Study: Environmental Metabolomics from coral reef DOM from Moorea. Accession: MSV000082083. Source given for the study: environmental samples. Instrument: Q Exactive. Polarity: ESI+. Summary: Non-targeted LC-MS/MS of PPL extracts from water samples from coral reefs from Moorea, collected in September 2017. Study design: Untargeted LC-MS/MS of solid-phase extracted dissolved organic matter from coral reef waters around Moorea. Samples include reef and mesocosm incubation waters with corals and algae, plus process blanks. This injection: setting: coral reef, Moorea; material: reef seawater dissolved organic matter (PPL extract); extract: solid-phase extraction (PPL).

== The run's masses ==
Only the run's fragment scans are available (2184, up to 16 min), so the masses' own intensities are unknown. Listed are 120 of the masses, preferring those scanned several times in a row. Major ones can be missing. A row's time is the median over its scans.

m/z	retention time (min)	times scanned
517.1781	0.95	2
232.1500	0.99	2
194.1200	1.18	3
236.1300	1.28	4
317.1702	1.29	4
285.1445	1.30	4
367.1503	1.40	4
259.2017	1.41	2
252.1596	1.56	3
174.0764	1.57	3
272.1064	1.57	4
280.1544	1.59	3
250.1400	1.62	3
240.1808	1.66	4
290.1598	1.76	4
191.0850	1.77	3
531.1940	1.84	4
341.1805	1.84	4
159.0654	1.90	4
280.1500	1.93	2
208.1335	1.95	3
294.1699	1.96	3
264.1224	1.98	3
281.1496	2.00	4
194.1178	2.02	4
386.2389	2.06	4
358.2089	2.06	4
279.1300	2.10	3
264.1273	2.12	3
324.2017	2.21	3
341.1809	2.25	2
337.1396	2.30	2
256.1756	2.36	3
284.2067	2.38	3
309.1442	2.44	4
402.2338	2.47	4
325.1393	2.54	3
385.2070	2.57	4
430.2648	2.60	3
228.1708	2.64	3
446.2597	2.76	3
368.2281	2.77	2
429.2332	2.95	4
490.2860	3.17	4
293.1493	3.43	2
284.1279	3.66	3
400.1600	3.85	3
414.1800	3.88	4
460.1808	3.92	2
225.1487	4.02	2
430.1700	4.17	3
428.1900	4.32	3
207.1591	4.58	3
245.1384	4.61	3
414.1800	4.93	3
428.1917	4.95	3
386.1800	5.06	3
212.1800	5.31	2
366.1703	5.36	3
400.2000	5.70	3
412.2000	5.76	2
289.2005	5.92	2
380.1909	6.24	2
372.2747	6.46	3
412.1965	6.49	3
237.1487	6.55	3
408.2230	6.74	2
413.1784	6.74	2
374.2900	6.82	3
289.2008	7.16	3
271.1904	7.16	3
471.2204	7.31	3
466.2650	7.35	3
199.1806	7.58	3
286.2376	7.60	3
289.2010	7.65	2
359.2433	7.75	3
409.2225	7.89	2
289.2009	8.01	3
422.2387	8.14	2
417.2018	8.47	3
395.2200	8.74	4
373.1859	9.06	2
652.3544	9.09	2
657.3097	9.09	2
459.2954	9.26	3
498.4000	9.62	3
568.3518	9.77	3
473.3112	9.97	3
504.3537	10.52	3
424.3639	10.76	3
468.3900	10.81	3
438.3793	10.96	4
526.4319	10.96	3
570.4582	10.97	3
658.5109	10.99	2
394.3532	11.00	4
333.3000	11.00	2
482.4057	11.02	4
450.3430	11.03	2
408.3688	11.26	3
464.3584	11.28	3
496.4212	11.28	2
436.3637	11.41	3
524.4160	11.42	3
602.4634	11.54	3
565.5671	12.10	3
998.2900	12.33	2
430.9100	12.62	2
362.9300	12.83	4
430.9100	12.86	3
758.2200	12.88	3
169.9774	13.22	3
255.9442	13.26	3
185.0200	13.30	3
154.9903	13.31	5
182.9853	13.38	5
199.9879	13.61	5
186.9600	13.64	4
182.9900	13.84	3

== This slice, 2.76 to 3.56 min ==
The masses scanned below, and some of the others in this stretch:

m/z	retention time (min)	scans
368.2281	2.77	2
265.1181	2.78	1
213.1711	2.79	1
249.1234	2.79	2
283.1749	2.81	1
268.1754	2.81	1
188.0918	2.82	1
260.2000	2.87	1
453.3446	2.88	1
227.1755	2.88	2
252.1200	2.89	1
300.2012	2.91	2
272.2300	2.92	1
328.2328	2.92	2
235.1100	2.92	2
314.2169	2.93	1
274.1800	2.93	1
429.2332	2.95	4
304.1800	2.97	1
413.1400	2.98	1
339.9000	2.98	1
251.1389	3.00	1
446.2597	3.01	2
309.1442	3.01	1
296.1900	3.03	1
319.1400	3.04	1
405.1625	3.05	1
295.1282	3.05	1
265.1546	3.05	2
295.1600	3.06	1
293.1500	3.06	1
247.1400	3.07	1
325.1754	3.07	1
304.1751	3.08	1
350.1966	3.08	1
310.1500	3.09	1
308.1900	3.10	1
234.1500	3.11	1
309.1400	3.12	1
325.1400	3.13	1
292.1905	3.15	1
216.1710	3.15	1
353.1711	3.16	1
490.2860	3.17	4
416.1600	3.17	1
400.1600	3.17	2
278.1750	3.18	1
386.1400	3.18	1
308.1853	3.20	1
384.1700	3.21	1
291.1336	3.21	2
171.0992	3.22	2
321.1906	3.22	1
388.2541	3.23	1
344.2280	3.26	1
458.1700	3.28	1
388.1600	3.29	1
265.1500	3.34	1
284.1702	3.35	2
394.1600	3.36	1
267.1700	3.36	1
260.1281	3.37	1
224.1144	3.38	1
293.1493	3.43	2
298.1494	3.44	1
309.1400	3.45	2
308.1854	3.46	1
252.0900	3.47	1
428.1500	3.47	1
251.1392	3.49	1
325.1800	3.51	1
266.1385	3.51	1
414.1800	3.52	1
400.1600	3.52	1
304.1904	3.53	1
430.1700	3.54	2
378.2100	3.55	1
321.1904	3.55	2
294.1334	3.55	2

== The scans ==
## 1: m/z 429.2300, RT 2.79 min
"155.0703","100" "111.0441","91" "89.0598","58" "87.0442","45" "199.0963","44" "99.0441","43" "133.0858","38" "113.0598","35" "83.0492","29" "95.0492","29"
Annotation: By mass alone: 155.0703 C8H11O3+, 133.0858 C6H13O3+, 113.0598 C6H9O2+, 111.0441 C6H7O2+, 99.0441 C5H7O2+, 95.0492 C6H7O+, 89.0598 C4H9O2+, 87.0442 C4H7O2+, 83.0492 C5H7O+. Tentative formulas, best first: C22H37O6S+, score 0.08. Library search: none.

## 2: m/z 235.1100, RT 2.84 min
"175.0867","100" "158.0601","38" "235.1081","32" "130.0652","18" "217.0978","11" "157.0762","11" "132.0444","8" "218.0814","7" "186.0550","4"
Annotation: Likely formula C12H14N2O3 ([M+H]+, ion C12H15N2O3+).
Annotated peaks:
- 130.0652 = C9H8N+
- 132.0444 = C8H6NO+
- 157.0762 = C10H9N2+
- 158.0601 = C10H8NO+
- 175.0867 = C10H11N2O+
- 217.0978 = C12H13N2O2+
- 218.0814 = C12H12NO3+
- 235.1081 = C12H15N2O3+ (precursor)

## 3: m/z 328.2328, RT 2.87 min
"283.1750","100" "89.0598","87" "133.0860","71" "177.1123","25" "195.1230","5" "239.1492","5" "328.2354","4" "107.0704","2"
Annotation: [M+NH4]+ of C14H30O7; best candidate, uncertain: CCOCCOCCOCCOCCOCCOCCO.
Annotated peaks:
- 89.0598 = C4H9O2+
- 133.0860 = C6H13O3+
- 177.1123 = C8H17O4+
- 195.1230 = C8H19O5+
- 239.1492 = C10H23O6+
- 283.1750 = C12H27O7+
- 328.2354 = C14H34NO7+ (precursor)
Ranked candidates for C14H30O7 [M+NH4]+:
- CCOCCOCCOCCOCCOCCOCCO 0.63
- other 0.37

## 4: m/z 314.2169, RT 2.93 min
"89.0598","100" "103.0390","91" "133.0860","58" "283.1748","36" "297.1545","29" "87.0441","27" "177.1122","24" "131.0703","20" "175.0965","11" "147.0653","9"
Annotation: Tentative composition C13H32NO7+.
Annotated peaks:
- 87.0441 = C4H7O2+
- 89.0598 = C4H9O2+
- 103.0390 = C4H7O3+
- 131.0703 = C6H11O3+
- 133.0860 = C6H13O3+
- 147.0653 = C6H11O4+
- 283.1748 = C12H27O7+

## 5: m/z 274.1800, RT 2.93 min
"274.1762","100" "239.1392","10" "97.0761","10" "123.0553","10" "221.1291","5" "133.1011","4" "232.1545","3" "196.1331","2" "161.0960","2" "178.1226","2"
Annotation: Losses from the precursor: C6H6 to 196.1331. By mass alone: 133.1011 C10H13+, 97.0761 C5H9N2+. No confident formula. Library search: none.

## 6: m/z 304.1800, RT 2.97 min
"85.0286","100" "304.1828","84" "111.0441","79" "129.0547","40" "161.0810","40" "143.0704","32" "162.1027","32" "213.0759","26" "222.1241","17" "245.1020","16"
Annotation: By mass alone: 162.1027 C9H12N3+, 111.0441 C6H7O2+, 85.0286 C4H5O2+. No confident formula. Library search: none.

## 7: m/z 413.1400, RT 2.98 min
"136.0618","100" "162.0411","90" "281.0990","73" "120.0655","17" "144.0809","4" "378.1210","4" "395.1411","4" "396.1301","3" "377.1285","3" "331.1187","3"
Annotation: Likely N6-Threonylcarbamoyladenosine, CC(O)C(NC(=O)Nc1ncnc2c1ncn2C1OC(CO)C(O)C1O)C(=O)O (C15H20N6O8, [M+H]+).
Annotated peaks:
- 120.0655 = C4H10NO3+
- 136.0618 = C5H6N5+ protonated adenine
- 144.0809 = C10H10N+
- 162.0411 = C6H4N5O+
- 281.0990 = C10H13N6O4+
Ranked candidates for C15H20N6O8 [M+H]+:
- N6-Threonylcarbamoyladenosine, CC(O)C(NC(=O)Nc1ncnc2c1ncn2C1OC(CO)C(O)C1O)C(=O)O 0.74
- other 0.26

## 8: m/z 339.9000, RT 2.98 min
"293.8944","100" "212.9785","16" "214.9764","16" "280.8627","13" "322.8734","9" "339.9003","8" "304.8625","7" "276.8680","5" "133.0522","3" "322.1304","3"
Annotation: Likely inorganic or metal-containing ion.

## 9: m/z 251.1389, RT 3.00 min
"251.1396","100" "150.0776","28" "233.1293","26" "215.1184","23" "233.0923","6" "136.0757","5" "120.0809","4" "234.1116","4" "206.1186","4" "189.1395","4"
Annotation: Ion formula C13H19N2O3+; adduct and structure open.
Annotated peaks:
- 120.0809 = C8H10N+
- 136.0757 = C8H10NO+
- 189.1395 = C12H17N2+
- 206.1186 = C12H16NO2+
- 215.1184 = C13H15N2O+
- 233.1293 = C13H17N2O2+
- 251.1396 = C13H19N2O3+ (precursor)

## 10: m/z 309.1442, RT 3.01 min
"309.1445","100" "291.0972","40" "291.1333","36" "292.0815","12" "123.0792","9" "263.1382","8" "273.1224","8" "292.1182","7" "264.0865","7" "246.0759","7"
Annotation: Ion formula C15H21N2O5+; adduct and structure open.
Annotated peaks:
- 246.0759 = C13H12NO4+
- 264.0865 = C13H14NO5+
- 291.1333 = C15H19N2O4+
- 292.1182 = C15H18NO5+
- 309.1445 = C15H21N2O5+ (precursor)

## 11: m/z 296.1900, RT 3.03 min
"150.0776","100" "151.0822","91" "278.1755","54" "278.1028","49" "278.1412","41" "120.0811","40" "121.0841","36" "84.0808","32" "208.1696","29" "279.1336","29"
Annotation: Probably not a sample metabolite as such: calcium adduct ion, CaC15H30NO2+.

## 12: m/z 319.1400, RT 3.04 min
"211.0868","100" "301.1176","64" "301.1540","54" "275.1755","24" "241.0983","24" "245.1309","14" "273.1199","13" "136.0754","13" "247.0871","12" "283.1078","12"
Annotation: Tentative composition C15H19N4O4+. The call may need more than this one scan.

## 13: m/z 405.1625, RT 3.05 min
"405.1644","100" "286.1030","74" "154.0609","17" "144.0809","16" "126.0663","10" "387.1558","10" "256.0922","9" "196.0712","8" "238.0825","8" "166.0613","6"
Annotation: By mass alone: 154.0609 C6H8N3O2+, 144.0809 C10H10N+, 126.0663 C5H8N3O+. Tentative formulas, best first: C15H25N4O9+, score 0.13. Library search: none.

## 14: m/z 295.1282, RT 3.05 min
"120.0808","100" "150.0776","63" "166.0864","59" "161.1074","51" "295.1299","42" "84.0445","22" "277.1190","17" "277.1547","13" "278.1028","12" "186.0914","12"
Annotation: Likely Glutamylphenylalanine, NC(CCC(=O)NC(Cc1ccccc1)C(=O)O)C(=O)O (C14H18N2O5, [M+H]+).
Annotated peaks:
- 84.0445 = C4H6NO+
- 120.0808 = C8H10N+ phenylalanine immonium
- 161.1074 = C10H13N2+
- 166.0864 = C9H12NO2+
- 186.0914 = C12H12NO+
- 277.1190 = C14H17N2O4+
- 278.1028 = C14H16NO5+
- 295.1299 = C14H19N2O5+ (precursor)
Ranked candidates for C14H18N2O5 [M+H]+:
- Glutamylphenylalanine, NC(CCC(=O)NC(Cc1ccccc1)C(=O)O)C(=O)O 0.76
- other 0.24

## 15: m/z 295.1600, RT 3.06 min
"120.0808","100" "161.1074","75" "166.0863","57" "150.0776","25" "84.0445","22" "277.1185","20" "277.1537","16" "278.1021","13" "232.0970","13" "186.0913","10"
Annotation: By mass alone: 161.1074 C10H13N2+, 120.0808 C8H10N+, 84.0445 C4H6NO+. No confident formula. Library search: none.

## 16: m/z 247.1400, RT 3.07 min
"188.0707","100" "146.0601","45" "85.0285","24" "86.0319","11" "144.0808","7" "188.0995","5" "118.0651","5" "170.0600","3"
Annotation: By mass alone: 85.0285 C4H5O2+. No confident formula. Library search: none.

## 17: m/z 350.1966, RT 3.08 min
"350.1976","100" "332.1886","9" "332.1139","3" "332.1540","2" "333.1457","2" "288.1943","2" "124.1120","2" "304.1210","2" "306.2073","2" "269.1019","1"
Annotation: Tentative composition C19H28NO5+.

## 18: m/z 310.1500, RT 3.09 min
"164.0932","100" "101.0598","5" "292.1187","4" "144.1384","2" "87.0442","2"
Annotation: Ion formula C13H20N5O4+; adduct and structure open.
Annotated peaks:
- 101.0598 = C5H9O2+
- 164.0932 = C7H10N5+

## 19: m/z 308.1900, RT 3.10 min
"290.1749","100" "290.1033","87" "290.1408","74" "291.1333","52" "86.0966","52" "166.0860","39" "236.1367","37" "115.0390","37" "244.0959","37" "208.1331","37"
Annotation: By mass alone: 86.0966 C5H12N+. No confident formula. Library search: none.

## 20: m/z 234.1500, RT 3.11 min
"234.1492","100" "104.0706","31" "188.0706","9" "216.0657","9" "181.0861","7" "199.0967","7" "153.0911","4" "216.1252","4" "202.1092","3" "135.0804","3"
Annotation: Tentative composition C14H20NO2+.

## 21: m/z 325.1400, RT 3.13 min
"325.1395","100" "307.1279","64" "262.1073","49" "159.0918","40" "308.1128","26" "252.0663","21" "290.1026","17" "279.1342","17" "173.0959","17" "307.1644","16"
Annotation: Ion formula C15H21N2O6+; adduct and structure open.
Annotated peaks:
- 159.0918 = C10H11N2+
- 173.0959 = C12H13O+
- 262.1073 = C14H16NO4+
- 279.1342 = C14H19N2O4+
- 290.1026 = C15H16NO5+
- 308.1128 = C15H18NO6+
- 325.1395 = C15H21N2O6+ (precursor)

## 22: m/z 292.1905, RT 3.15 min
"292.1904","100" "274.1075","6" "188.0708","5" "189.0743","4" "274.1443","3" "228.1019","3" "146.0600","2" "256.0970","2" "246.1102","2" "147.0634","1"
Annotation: Tentative composition C17H26NO3+.

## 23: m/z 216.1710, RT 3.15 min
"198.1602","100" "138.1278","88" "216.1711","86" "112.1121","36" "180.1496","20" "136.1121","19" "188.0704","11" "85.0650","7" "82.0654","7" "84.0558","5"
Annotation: Tentative composition C10H22N3O2+.
Annotated peaks:
- 82.0654 = C5H8N+
- 84.0558 = C3H6N3+
- 85.0650 = C5H9O+
- 112.1121 = C7H14N+
- 136.1121 = C9H14N+
- 138.1278 = C9H16N+
- 180.1496 = C10H18N3+
- 198.1602 = C10H20N3O+
- 216.1711 = C10H22N3O2+ (precursor)

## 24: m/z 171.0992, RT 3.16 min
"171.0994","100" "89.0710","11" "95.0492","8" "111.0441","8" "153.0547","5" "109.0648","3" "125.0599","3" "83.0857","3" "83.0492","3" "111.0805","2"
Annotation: Ion formula C7H16NaO3+; adduct and structure open. Another ion of the same compound would help confirm this.

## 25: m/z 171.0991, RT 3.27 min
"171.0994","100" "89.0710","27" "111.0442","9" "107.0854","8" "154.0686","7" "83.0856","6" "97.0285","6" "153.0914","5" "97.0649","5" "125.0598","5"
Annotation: Ion formula C7H16NaO3+; adduct and structure open. Another ion of the same compound would help confirm this.

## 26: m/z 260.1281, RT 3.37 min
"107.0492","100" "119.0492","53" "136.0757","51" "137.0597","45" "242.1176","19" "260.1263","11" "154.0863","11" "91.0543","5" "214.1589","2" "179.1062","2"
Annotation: Ion formula C15H18NO3+; adduct and structure open.
Annotated peaks:
- 91.0543 = C7H7+
- 107.0492 = C7H7O+
- 119.0492 = C8H7O+
- 136.0757 = C8H10NO+
- 137.0597 = C8H9O2+
- 154.0863 = C8H12NO2+
- 242.1176 = C15H16NO2+
- 260.1263 = C15H18NO3+ (precursor)

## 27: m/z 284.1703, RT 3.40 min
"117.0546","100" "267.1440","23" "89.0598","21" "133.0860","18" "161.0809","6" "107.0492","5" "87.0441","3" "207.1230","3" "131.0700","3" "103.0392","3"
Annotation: [M+NH4]+ of C11H22O7; best candidate, uncertain: COC(=O)COCCOCCOCCOCCO. Class: Carboxylic acids and derivatives.
Annotated peaks:
- 89.0598 = C4H9O2+
- 107.0492 = C7H7O+
- 117.0546 = C5H9O3+
- 133.0860 = C6H13O3+
- 267.1440 = C11H23O7+
Ranked candidates for C11H22O7 [M+NH4]+:
- COC(=O)COCCOCCOCCOCCO 0.69
- other 0.31

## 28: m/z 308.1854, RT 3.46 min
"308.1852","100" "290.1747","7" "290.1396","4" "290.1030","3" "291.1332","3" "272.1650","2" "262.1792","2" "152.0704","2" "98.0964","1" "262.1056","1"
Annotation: Ion formula C17H26NO4+; adduct and structure open. This scan alone may not settle the call.
Annotated peaks:
- 98.0964 = C6H12N+
- 152.0704 = C8H10NO2+
- 272.1650 = C17H22NO2+
- 290.1747 = C17H24NO3+
- 308.1852 = C17H26NO4+ (precursor)

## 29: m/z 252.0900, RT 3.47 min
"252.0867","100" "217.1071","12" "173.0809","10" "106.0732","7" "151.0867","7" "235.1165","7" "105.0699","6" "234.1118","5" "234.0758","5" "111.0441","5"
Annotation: By mass alone: 173.0809 C8H13O4+, 151.0867 C8H11N2O+, 105.0699 C8H9+. No confident formula. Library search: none.

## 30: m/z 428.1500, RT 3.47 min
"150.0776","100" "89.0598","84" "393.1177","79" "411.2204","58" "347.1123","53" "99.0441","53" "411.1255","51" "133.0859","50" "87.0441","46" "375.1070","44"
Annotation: By mass alone: 150.0776 C6H8N5+, 133.0859 C6H13O3+, 99.0441 C5H7O2+, 89.0598 C4H9O2+, 87.0441 C4H7O2+. No confident formula. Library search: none.

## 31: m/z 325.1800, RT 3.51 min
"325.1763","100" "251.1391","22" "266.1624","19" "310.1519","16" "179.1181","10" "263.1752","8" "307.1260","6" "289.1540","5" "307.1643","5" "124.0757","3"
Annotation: Probably not a sample metabolite as such: calcium adduct ion, CaC15H29N2O3+.

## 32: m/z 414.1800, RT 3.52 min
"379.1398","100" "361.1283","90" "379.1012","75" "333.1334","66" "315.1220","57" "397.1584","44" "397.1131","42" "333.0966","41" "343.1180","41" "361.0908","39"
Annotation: Likely metal adduct ion.

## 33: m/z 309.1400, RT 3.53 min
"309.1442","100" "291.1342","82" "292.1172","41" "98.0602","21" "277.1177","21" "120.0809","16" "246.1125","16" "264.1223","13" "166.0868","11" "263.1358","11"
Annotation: Probably not a sample metabolite as such: calcium adduct ion, CaC10H27N3O3S+.

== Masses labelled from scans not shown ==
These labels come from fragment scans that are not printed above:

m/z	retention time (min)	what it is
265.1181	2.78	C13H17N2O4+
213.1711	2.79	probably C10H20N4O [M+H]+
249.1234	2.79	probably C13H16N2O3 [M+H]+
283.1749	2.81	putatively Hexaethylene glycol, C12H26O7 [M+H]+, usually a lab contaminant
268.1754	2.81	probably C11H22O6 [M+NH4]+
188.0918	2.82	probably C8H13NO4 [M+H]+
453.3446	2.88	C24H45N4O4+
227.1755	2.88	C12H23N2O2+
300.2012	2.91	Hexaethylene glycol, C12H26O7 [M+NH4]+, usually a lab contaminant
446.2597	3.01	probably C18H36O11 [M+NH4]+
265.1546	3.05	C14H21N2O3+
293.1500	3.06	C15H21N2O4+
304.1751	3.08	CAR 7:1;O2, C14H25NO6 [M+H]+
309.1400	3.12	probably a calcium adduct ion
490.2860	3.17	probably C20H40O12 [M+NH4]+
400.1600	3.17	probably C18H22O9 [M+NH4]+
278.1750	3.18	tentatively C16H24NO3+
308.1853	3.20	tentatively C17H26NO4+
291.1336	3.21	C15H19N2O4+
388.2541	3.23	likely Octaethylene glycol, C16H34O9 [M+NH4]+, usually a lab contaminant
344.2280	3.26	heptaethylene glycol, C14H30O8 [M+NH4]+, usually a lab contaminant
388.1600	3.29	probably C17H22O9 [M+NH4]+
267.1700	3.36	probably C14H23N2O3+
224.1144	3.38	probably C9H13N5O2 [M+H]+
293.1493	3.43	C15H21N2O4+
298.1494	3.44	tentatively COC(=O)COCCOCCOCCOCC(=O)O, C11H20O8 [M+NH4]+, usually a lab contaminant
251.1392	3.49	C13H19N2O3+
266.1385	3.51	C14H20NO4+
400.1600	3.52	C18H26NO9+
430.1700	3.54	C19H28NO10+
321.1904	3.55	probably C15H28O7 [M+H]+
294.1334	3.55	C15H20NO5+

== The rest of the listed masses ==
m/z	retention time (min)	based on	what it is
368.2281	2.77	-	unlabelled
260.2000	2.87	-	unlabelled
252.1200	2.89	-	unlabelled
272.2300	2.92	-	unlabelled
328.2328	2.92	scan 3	tentatively CCOCCOCCOCCOCCOCCOCCO, C14H30O7 [M+NH4]+, usually a lab contaminant
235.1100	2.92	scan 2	probably C12H14N2O3 [M+H]+
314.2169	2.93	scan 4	tentatively C13H32NO7+
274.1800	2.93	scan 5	unlabelled
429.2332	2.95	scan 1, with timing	probably [M+H]+ of the molecule that gives 446.2597 (C18H36O11)
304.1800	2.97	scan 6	unlabelled
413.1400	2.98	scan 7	likely N6-Threonylcarbamoyladenosine, C15H20N6O8 [M+H]+
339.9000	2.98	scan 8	probably an inorganic or metal-containing ion
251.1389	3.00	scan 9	C13H19N2O3+
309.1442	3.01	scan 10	C15H21N2O5+
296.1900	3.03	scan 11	probably a calcium adduct ion
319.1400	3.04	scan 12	tentatively C15H19N4O4+
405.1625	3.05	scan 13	unlabelled
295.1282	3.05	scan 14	likely Glutamylphenylalanine, C14H18N2O5 [M+H]+
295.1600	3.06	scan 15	unlabelled
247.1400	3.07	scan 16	unlabelled
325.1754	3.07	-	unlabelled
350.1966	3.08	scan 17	tentatively C19H28NO5+
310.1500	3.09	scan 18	C13H20N5O4+
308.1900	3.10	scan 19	unlabelled
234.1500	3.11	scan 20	tentatively C14H20NO2+
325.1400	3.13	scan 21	C15H21N2O6+
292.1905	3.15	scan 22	tentatively C17H26NO3+
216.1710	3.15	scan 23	tentatively C10H22N3O2+
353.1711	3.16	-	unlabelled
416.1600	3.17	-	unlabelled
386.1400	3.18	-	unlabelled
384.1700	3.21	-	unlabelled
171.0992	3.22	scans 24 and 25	probably C7H16NaO3+
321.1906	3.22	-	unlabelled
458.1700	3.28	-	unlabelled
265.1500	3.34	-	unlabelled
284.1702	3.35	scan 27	tentatively COC(=O)COCCOCCOCCOCCO, C11H22O7 [M+NH4]+, usually a lab contaminant
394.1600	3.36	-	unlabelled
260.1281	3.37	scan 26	C15H18NO3+
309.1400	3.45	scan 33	probably a calcium adduct ion
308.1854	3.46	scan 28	probably C17H26NO4+
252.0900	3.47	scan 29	unlabelled
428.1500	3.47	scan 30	unlabelled
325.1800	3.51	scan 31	probably a calcium adduct ion
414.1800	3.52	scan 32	probably a metal adduct ion
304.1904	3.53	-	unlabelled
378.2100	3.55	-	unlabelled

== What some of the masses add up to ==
- At 3.01 min, 2 masses probably come from one molecule, C18H36O11: 446.2597 [M+NH4]+ and 429.2332 [M+H]+.